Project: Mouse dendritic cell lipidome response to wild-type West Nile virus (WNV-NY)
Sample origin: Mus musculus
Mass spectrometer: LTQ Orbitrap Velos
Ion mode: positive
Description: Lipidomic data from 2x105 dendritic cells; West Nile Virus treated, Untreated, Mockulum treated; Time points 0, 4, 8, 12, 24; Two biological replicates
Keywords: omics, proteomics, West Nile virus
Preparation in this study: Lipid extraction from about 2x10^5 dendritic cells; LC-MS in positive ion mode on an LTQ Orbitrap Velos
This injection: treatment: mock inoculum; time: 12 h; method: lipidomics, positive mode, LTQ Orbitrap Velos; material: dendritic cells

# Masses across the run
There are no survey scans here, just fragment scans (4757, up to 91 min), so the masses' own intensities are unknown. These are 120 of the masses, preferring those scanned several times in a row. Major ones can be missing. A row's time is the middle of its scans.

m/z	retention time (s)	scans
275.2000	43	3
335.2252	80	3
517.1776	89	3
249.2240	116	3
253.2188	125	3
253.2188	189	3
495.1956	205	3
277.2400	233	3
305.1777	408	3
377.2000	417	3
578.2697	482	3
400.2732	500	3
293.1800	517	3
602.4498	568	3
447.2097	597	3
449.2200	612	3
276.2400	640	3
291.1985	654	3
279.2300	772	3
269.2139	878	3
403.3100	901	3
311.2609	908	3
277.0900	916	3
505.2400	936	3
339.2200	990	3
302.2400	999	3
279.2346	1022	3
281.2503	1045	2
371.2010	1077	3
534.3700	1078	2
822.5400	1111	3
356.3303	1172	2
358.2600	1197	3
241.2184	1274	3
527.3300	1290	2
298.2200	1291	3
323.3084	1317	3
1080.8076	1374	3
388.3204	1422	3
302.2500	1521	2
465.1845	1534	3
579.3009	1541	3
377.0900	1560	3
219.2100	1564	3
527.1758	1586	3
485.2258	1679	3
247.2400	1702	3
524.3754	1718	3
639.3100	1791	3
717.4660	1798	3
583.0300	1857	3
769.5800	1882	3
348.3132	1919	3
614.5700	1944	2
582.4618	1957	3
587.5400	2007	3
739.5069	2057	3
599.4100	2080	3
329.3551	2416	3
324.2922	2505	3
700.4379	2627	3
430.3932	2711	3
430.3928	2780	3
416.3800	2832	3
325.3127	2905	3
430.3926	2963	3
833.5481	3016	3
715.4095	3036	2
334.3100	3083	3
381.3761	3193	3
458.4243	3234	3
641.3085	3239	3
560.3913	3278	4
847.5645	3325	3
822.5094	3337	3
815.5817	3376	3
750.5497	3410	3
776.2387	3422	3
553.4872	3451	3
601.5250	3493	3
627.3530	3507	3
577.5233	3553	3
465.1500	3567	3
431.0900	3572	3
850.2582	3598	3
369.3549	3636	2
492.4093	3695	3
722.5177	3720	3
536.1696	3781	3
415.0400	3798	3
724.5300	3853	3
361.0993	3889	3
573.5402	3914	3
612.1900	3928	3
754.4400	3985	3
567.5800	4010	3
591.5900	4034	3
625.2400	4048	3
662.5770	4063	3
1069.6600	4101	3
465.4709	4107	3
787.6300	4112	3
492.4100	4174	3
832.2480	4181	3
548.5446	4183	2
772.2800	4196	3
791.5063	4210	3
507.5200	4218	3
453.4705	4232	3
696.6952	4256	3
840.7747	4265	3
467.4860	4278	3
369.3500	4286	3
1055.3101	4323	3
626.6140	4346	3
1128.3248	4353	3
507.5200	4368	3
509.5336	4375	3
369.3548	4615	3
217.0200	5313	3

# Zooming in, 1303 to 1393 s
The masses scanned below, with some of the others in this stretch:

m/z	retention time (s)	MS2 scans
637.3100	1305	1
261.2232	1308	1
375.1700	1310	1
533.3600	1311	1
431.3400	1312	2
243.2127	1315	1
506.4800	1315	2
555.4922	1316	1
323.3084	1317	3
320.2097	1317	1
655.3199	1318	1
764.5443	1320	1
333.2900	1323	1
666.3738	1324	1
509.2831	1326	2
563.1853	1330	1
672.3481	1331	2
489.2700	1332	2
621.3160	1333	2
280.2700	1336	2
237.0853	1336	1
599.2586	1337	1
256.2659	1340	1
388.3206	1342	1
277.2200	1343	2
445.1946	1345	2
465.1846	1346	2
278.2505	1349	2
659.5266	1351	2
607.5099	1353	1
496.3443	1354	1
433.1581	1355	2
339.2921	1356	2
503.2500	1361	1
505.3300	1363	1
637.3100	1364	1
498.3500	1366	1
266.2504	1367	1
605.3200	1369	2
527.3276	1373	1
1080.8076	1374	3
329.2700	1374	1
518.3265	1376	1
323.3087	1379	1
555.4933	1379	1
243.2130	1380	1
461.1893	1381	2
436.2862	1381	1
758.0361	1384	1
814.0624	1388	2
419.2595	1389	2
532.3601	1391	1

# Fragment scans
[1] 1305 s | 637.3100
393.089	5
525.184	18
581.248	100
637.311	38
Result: Candidate ion formulas, none certain: C33H49O10S+ 0.56. Top candidate: [M+H]+ of C33H48O10S. Assuming C33H49O10S+: fragments: 581.248 C29H41O10S+, 525.184 C25H33O10S+, 393.089 C15H21O10S+. Precursor loses C4H8 to 581.248.

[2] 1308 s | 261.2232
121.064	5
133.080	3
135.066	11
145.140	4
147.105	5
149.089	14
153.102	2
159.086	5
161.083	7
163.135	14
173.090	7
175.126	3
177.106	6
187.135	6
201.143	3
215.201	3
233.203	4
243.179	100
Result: Ion formula C18H29O+; adduct and structure open. A better scan would help confirm this. Much of the strong signal is not assigned to this ion.

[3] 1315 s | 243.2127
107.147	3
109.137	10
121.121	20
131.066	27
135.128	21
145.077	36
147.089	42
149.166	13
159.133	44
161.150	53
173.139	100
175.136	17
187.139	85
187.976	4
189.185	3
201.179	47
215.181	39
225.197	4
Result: Best ion formula, uncertain: C18H27+. Another ion of the same compound would help confirm this. Much of the strong signal is not assigned to this ion.

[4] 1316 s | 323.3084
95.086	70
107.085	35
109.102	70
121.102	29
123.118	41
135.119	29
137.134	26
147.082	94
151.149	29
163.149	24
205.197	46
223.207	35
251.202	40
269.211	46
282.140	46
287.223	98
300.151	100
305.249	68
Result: Best ion formula, uncertain: C20H39N2O+. Estimated probability 0.59.
Peak formulas, by exact mass:
- 95.086 C7H11+
- 107.085 C8H11+
- 109.102 C8H13+
- 121.102 C9H13+
- 123.118 C9H15+
- 135.119 C10H15+
- 137.134 C10H17+
- 147.082 C10H11O+
- 151.149 C11H19+
- 163.149 C12H19+
- 205.197 C15H25+
- 223.207 C15H27O+

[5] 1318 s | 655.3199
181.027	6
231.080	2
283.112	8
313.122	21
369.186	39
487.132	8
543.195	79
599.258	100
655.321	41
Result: Candidate ion formulas, none certain: C40H44N2NaO5+ 0.58. Top candidate: [M+Na]+ of C40H44N2O5. Assuming C40H44N2NaO5+: assigned ions: 599.258 C36H36N2NaO5+, 543.195 C32H28N2NaO5+, 487.132 C28H20N2NaO5+, 369.186 C24H26NaO2+, 313.122 C20H18NaO2+, 283.112 C19H16NaO+, 181.027 C10H6NaO2+.

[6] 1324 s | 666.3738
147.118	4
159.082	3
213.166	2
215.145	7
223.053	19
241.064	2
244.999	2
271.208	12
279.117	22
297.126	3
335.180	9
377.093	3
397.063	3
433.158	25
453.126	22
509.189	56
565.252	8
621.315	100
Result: Candidate ion formulas, none certain: C35H58NO7P2+ 0.40. Precursor loses C2H7N to 621.315.

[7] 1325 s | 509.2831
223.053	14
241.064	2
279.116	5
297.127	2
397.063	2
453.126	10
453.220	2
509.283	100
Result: Likely formula C29H43O4P ([M+Na]+, ion C29H43NaO4P+). Another ion of the same compound would help confirm this. Estimated probability 0.81.
Peak formulas, by exact mass:
- 297.127 C15H22O4P+
- 453.220 C25H35NaO4P+ (loss of C4H8)
- 509.283 C29H43NaO4P+ precursor

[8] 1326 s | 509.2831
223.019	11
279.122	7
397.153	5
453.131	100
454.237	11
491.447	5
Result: Best ion formula, uncertain: C29H43NaO4P+. Another ion of the same compound would help confirm this.

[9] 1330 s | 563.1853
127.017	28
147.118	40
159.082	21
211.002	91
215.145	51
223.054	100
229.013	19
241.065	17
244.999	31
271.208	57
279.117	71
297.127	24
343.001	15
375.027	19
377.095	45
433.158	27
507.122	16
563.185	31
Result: Candidate ion formulas, none certain: C24H37O11P2+ 0.81. Top candidate: [M+H]+ of C24H36O11P2. Assuming C24H37O11P2+: fragments: 507.122 C20H29O11P2+, 433.158 C19H31O7P2+, 377.095 C15H23O7P2+, 375.027 C10H17O11P2+, 343.001 C9H13O10P2+, 297.127 C15H22O4P+, 279.117 C15H20O3P+, 271.208 C19H27O+, 244.999 C5H11O7P2+, 241.065 C11H14O4P+, 229.013 C5H10O8P+, 223.054 C11H12O3P+, 215.145 C15H19O+, 211.002 C5H8O7P+, 159.082 C11H11O+, 147.118 C11H15+, 127.017 C2H8O4P+. Precursor loses C4H8 to 507.122.

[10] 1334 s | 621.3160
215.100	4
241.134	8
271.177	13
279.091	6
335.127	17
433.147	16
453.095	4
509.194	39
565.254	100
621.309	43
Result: Likely formula C33H50O7P2 ([M+H]+, ion C33H51O7P2+). Estimated probability 0.89. Likely class: Benzene and substituted derivatives. A better scan would help confirm this.
Peak formulas, by exact mass:
- 565.254 C29H43O7P2+ (loss of C4H8)
- 621.309 C33H51O7P2+ precursor
Ranked candidates for C33H50O7P2 [M+H]+:
- 29% CC(C)(C)c1ccc(OP2OCC3(CO2)COP(=O)(Oc2ccc(C(C)(C)C)cc2C(C)(C)C)OC3)c(C(C)(C)C)c1
- 3% CC(C)(C)c1ccc(OP2(=O)OCC3(CO2)COP(=O)(c2ccc(C(C)(C)C)cc2C(C)(C)C)OC3)c(C(C)(C)C)c1 (in silico)
- 68% something else

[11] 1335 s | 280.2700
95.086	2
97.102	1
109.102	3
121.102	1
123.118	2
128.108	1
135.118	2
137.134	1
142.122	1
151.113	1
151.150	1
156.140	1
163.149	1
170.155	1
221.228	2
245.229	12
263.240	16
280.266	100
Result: Not annotated.

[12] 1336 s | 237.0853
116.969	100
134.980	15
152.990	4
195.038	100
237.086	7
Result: Reads as calcium adduct ion (CaC8H21O3S+). Estimated probability 0.93.

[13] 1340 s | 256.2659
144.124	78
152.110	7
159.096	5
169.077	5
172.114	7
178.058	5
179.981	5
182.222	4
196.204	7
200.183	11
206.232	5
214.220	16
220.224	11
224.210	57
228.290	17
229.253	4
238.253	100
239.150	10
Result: Best ion formula, uncertain: C16H34NO+. Much of the strong signal is not assigned to this ion.

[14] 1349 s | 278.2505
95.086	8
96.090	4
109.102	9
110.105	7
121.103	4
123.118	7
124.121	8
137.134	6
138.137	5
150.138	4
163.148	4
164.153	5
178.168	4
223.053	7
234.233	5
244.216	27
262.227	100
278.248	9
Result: Ion formula C18H32NO+; adduct and structure open. A better scan would help confirm this.

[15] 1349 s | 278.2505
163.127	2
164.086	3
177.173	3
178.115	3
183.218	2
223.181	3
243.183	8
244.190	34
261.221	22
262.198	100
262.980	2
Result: Ion formula C18H32NO+; adduct and structure open. A better scan would help confirm this. Much of the strong signal is not assigned to this ion.

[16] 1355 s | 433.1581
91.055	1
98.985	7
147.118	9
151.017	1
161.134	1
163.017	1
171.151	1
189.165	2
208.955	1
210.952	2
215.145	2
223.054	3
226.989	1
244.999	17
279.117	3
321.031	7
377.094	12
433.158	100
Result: Precursor loses C4H8 to 377.094. Low-mass fragments fit 171.151 C9H19N2O+, 161.134 C12H17+, 147.118 C11H15+.

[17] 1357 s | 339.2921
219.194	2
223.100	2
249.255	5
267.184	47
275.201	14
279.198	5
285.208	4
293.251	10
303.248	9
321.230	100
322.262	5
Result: Ion formula C21H39O3+; adduct and structure open. A better scan would help confirm this. Much of the strong signal is not assigned to this ion.

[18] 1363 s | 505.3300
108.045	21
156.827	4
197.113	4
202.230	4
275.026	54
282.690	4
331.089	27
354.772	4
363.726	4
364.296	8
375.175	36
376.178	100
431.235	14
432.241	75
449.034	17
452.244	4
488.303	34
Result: Candidate ion formulas, none certain: C28H45N2O6+ 0.20. Precursor loses NH3 to 488.303. Low-mass fragments fit 108.045 C6H6NO+.

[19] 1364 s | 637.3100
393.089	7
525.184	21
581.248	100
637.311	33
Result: Candidate ion formulas, none certain: C33H49O10S+ 0.56. Top candidate: [M+H]+ of C33H48O10S. Assuming C33H49O10S+: fragment formulas: 581.248 C29H41O10S+, 525.184 C25H33O10S+, 393.089 C15H21O10S+. Precursor loses C4H8 to 581.248.

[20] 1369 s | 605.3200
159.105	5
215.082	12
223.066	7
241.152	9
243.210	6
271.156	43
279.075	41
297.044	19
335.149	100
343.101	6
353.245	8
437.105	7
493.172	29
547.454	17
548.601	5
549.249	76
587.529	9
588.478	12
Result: Ion formula C33H51O6P2+; adduct and structure open. A better scan would help confirm this.

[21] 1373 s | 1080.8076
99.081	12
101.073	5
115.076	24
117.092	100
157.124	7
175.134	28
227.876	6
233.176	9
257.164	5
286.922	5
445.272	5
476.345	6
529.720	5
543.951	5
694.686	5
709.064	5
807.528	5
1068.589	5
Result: Likely formula C54H110O19 ([M+NH4]+, ion C54H114NO19+). Estimated probability 0.80.
Peak formulas, by exact mass:
- 99.081 C6H11O+
- 115.076 C6H11O2+
- 117.092 C6H13O2+
- 157.124 C9H17O2+
- 175.134 C9H19O3+
- 233.176 C12H25O4+
Ranked candidates for C54H110O19 [M+NH4]+:
- 45% CC(O)COC(C)COC(C)COC(C)COC(C)COC(C)COC(C)COC(C)COC(C)COC(C)COC(C)COC(C)COC(C)COC(C)COC(C)COC(C)COC(C)COC(C)CO
- 55% something else

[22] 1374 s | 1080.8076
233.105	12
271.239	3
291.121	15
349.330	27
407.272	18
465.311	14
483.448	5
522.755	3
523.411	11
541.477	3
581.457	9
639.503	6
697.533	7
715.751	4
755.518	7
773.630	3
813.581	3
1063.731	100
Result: Best ion formula, uncertain: C54H114NO19+. A better scan would help confirm this. Much of the strong signal is not assigned to this ion.

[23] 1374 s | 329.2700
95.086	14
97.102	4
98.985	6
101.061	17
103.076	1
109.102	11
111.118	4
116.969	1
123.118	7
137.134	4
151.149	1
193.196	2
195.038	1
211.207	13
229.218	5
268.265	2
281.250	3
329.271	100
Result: Low-mass fragments fit 151.149 C11H19+, 137.134 C10H17+, 123.118 C9H15+, 111.118 C8H15+, 109.102 C8H13+, 101.061 C5H9O2+, 97.102 C7H13+, 95.086 C7H11+.

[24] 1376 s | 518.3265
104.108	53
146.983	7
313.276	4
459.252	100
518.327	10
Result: Probably LPC 16:0, C24H50NO7P, as [M+Na]+. Estimated probability 0.73.
Peak formulas, by exact mass:
- 104.108 C5H14NO+
- 146.983 C2H5NaO4P+
- 313.276 C19H37O3+
- 459.252 C21H41NaO7P+ (loss of C3H9N)
- 518.327 C24H50NNaO7P+ precursor

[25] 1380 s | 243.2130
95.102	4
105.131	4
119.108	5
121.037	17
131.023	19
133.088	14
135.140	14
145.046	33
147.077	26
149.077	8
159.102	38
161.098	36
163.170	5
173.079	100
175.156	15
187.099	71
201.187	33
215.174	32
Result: Unknown.

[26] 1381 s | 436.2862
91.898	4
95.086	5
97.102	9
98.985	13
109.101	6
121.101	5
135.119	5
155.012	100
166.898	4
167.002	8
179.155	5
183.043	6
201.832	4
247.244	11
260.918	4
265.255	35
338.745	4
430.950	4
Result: Best ion formula, uncertain: C21H43NO6P+. Estimated probability 0.51.
Peak formulas, by exact mass:
- 95.086 C7H11+
- 97.102 C7H13+
- 98.985 H4O4P+
- 109.101 C8H13+
- 135.119 C10H15+
- 155.012 C3H8O5P+
- 183.043 C5H12O5P+
- 247.244 C18H31+
- 265.255 C18H33O+

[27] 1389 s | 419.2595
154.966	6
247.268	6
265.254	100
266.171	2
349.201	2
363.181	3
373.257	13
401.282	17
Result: Best ion formula, uncertain: C21H40O6P+. Estimated probability 0.60. Likely class: Glycerophospholipids.
Peak formulas, by exact mass:
- 265.254 C18H33O+

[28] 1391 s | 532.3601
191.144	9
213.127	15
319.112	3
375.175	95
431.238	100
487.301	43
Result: Candidate ion formulas, none certain: C31H51NO4P+ 0.24. Precursor loses C2H7N to 487.301.

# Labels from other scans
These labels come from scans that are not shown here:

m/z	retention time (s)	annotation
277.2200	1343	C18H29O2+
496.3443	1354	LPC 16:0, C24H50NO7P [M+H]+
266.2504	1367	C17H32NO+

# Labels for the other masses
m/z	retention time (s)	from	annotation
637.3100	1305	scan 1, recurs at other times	unlabelled (perhaps background, or a peak's tail)
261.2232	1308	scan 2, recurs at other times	probably C18H29O+ (the spectrum may be mixed) (perhaps background, or a peak's tail)
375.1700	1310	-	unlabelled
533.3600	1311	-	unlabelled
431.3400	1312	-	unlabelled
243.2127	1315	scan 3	tentatively C18H27+ (the spectrum may be mixed)
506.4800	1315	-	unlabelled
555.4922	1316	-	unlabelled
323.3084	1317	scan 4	tentatively C20H39N2O+
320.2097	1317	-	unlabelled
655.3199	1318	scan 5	unlabelled
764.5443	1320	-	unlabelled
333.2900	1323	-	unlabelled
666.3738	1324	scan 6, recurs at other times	unlabelled (perhaps background, or a peak's tail)
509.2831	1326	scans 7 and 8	probably C29H43O4P [M+Na]+
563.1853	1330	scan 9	unlabelled
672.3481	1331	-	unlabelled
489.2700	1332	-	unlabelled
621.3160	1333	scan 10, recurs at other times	probably C33H50O7P2 [M+H]+ (perhaps background, or a peak's tail)
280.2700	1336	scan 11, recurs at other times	unlabelled (perhaps background, or a peak's tail)
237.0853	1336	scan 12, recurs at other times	probably a calcium adduct ion (perhaps background, or a peak's tail)
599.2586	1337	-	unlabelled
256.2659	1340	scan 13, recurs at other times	tentatively C16H34NO+ (the spectrum may be mixed) (perhaps background, or a peak's tail)
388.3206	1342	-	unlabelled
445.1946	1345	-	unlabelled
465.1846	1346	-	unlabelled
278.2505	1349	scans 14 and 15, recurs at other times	probably C18H32NO+ (perhaps background, or a peak's tail)
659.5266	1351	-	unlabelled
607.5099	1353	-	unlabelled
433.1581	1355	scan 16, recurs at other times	unlabelled (perhaps background, or a peak's tail)
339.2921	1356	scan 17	probably C21H39O3+ (the spectrum may be mixed)
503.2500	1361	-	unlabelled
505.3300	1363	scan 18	unlabelled
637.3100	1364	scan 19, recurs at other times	unlabelled (perhaps background, or a peak's tail)
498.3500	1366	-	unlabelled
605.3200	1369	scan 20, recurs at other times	probably C33H51O6P2+ (perhaps background, or a peak's tail)
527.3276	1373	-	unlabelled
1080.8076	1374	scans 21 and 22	probably C54H110O19 [M+NH4]+
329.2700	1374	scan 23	unlabelled
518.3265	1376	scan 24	likely LPC 16:0, C24H50NO7P [M+Na]+
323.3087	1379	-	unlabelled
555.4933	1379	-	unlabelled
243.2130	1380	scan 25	unlabelled
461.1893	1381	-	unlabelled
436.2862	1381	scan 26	tentatively C21H43NO6P+
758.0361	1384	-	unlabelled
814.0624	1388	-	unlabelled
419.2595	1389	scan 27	tentatively C21H40O6P+
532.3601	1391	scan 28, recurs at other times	unlabelled (perhaps background, or a peak's tail)